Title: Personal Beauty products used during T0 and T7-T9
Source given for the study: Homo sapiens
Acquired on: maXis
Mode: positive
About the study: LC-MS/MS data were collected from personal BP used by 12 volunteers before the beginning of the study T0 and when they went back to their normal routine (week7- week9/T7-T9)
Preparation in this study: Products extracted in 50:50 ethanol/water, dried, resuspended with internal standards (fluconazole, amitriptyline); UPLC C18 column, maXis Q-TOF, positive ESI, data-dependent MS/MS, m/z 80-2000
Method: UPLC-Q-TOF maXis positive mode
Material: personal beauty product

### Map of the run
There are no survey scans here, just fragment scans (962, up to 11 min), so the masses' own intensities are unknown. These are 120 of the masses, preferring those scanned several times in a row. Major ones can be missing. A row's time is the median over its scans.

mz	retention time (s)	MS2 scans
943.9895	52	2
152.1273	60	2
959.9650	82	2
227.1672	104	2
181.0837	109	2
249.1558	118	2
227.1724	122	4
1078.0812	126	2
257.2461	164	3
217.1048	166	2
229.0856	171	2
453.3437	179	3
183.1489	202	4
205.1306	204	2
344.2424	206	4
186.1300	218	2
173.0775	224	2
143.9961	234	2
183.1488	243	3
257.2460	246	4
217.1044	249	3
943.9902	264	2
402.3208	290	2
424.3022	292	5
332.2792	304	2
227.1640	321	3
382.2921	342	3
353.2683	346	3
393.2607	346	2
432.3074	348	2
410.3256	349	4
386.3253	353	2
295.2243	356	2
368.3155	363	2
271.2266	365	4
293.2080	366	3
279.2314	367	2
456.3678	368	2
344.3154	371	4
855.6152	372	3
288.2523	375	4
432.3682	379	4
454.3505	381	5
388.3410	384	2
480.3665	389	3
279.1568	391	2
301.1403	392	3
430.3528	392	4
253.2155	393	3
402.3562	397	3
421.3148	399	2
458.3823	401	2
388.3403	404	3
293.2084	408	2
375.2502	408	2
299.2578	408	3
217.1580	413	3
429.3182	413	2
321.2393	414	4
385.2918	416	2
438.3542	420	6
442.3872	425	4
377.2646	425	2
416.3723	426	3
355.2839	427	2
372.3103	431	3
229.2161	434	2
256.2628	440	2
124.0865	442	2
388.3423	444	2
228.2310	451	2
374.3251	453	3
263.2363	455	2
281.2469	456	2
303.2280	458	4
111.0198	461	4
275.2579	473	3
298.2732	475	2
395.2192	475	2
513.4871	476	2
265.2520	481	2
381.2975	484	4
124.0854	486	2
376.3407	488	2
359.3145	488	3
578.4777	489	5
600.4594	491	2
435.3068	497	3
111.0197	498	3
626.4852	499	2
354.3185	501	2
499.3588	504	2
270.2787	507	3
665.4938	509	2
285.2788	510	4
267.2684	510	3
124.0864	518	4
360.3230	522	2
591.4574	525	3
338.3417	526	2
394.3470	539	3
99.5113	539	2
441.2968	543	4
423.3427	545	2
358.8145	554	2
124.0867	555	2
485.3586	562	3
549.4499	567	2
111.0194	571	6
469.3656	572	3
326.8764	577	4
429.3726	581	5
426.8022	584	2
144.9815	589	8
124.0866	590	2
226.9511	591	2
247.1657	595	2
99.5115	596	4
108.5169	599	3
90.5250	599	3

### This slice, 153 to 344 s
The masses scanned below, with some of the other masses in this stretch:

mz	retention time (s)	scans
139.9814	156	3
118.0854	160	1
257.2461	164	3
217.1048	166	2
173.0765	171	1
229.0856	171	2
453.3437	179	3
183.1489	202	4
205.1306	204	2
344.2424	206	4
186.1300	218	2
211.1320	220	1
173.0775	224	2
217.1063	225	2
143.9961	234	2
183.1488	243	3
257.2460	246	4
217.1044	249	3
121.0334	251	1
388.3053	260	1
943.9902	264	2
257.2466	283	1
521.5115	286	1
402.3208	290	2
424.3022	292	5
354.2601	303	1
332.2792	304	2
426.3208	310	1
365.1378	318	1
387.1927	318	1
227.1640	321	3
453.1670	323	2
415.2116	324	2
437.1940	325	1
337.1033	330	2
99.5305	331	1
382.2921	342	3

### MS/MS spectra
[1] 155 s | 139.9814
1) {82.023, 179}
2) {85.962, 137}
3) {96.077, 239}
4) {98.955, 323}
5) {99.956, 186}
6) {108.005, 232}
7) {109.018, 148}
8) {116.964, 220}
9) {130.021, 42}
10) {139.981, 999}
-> Reads as inorganic or metal-containing ion. This scan alone may not settle the call.

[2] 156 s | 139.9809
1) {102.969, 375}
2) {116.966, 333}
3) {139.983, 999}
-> Reads as inorganic or metal-containing ion. This scan alone may not settle the call.

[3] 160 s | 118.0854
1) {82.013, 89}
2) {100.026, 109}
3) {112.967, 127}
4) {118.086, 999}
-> Best ion formula, uncertain: C5H12NO2+. This scan alone may not settle the call.

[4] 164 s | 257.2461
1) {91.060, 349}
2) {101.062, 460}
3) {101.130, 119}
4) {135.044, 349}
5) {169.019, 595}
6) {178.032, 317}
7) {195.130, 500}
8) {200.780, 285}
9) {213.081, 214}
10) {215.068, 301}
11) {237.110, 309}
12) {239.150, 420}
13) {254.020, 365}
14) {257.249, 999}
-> Best ion formula, uncertain: C16H33O2+. This scan alone may not settle the call. Much of the strong signal is not assigned to this ion.

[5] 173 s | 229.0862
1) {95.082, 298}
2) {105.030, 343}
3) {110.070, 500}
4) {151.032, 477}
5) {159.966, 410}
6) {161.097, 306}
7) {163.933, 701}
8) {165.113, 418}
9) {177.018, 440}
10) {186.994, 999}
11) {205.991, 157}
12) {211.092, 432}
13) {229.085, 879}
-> Ion formula C14H13O3+; adduct and structure open. This scan alone may not settle the call. Much of the strong signal is not assigned to this ion.

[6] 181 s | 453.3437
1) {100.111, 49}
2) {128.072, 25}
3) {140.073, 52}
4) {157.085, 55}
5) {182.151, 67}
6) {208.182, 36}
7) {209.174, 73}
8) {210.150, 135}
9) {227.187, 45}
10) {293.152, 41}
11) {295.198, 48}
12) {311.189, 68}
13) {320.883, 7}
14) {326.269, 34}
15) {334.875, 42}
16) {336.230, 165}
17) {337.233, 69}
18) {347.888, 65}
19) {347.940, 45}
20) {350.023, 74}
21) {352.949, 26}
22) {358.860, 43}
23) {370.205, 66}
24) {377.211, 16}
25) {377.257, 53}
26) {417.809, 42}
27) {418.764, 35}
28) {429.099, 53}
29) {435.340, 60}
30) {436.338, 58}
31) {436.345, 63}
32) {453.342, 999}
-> By mass alone: 128.072 C6H10NO2+, 100.111 C6H14N+.

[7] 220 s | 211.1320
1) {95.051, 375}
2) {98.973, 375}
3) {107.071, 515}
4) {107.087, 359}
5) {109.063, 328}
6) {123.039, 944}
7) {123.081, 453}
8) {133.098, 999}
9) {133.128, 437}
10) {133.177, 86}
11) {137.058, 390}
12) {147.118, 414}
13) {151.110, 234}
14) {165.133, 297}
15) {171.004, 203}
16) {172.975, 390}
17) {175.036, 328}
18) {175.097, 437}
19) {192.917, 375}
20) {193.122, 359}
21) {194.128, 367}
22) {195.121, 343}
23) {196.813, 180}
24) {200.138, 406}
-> Neutral losses: H2O to 193.122, C2H4O2 to 151.110. By mass alone: 123.081 C8H11O+.

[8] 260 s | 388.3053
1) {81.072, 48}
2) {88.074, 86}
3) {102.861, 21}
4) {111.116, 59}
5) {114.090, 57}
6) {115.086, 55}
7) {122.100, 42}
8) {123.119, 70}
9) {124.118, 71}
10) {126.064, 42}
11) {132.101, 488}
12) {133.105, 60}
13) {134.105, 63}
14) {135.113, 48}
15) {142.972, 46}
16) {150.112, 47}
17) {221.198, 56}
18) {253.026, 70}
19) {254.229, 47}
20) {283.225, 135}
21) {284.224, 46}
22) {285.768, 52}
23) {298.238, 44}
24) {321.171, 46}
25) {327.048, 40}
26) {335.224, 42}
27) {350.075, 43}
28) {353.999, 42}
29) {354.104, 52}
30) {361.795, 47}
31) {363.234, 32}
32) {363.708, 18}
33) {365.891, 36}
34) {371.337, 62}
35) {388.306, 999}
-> By mass alone: 150.112 C6H16NO3+, 115.086 C5H11N2O+, 111.116 C8H15+, 88.074 C4H10NO+. Ranked ion formulas (unconfirmed): C21H42NO5+, score 0.19.

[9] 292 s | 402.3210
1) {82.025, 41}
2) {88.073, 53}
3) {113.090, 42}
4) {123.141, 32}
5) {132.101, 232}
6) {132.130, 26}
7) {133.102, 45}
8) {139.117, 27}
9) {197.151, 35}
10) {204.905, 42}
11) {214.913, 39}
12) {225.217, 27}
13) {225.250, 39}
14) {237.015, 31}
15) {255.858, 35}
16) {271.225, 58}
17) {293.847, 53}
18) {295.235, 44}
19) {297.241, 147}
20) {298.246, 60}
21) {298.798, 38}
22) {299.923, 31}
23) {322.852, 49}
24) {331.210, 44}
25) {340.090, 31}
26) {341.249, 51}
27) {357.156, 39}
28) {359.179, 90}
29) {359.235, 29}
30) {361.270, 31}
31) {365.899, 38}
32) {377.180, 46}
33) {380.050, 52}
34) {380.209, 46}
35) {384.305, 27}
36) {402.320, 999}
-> Best ion formula, uncertain: C22H44NO5+.

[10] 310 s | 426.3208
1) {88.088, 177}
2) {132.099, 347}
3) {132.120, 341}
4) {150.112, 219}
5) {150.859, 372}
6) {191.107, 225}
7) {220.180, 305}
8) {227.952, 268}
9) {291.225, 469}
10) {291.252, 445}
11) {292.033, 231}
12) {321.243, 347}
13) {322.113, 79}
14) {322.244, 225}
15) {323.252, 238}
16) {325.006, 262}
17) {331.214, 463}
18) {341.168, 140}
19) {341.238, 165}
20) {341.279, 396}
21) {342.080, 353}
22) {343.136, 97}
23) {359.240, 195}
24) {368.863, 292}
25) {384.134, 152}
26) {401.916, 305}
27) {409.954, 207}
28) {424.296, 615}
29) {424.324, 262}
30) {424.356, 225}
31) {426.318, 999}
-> By mass alone: 150.112 C6H16NO3+, 88.088 C3H10N3+.

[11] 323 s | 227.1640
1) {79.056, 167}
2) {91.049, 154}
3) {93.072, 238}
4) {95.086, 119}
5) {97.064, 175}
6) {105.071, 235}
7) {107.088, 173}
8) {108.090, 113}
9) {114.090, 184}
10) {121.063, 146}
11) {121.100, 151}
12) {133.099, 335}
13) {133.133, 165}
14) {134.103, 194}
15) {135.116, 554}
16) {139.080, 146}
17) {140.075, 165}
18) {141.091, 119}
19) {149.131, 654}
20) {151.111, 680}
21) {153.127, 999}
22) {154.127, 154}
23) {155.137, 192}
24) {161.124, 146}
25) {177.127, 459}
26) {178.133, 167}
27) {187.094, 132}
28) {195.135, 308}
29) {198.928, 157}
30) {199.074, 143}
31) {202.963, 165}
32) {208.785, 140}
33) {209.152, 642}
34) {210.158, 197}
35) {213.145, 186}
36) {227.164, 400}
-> Ion formula C13H23O3+; adduct and structure open. This scan alone may not settle the call. Much of the strong signal is not assigned to this ion.

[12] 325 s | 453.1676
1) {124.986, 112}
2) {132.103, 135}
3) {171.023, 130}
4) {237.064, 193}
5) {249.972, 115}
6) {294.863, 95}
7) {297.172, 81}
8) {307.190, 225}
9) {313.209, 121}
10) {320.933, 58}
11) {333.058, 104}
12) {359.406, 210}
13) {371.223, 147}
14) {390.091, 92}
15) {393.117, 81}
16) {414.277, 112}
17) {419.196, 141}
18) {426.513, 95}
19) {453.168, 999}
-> Best ion formula, uncertain: C24H30KO6+. This ion alone may not settle the call.

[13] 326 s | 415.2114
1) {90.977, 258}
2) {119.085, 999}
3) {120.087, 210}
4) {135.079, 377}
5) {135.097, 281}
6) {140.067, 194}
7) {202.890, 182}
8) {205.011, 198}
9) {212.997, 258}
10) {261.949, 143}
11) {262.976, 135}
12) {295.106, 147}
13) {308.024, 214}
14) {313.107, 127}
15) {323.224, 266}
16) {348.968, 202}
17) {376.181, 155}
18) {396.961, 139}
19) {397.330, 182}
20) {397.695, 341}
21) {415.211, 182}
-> Best ion formula, uncertain: C24H31O6+. Much of the strong signal is not assigned to this ion.

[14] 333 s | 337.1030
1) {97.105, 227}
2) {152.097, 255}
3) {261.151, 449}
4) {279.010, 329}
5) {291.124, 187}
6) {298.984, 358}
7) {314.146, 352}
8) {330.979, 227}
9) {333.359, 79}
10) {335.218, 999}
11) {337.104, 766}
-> Best ion formula, uncertain: C18H18NaO5+. This ion alone may not settle the call. Much of the strong signal is not assigned to this ion.

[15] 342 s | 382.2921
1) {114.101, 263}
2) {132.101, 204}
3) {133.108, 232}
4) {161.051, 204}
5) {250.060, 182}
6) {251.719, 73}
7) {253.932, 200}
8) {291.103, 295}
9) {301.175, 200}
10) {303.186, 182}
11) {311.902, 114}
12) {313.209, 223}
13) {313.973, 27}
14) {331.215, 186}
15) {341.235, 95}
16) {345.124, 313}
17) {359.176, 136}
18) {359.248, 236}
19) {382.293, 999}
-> Ion formula C20H41NNaO4+; adduct and structure open. This ion alone may not settle the call. Much of the strong signal is not assigned to this ion.

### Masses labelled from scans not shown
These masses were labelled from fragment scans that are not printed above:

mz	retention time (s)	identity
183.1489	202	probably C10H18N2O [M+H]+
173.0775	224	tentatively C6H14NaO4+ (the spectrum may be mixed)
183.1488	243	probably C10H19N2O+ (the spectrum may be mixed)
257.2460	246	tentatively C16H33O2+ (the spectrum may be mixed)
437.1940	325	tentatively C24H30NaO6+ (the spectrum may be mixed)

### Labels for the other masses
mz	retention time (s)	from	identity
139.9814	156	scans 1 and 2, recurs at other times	probably an inorganic or metal-containing ion (perhaps background, or a peak's tail)
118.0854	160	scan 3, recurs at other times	tentatively C5H12NO2+ (perhaps background, or a peak's tail)
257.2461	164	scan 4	tentatively C16H33O2+ (the spectrum may be mixed)
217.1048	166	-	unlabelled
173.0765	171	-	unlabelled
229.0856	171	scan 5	probably C14H13O3+ (the spectrum may be mixed)
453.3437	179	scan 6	unlabelled
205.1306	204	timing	probably [M+Na]+ of the molecule that gives 183.1489 (C10H18N2O)
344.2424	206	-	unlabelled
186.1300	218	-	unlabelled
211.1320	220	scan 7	unlabelled
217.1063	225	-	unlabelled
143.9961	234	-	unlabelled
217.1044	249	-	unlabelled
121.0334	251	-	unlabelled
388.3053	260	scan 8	unlabelled
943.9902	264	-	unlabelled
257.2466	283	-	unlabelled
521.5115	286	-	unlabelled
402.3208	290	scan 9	tentatively C22H44NO5+
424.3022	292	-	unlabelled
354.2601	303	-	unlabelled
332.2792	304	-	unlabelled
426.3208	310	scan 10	unlabelled
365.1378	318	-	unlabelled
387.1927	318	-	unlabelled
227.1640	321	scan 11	probably C13H23O3+ (the spectrum may be mixed)
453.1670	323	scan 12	tentatively C24H30KO6+
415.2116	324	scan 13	tentatively C24H31O6+ (the spectrum may be mixed)
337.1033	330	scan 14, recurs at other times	tentatively C18H18NaO5+ (the spectrum may be mixed) (perhaps background, or a peak's tail)
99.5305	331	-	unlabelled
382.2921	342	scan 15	probably C20H41NNaO4+ (the spectrum may be mixed)

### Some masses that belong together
- At 202 s, 2 masses probably come from one molecule, C10H18N2O: 183.1489 [M+H]+ and 205.1306 [M+Na]+.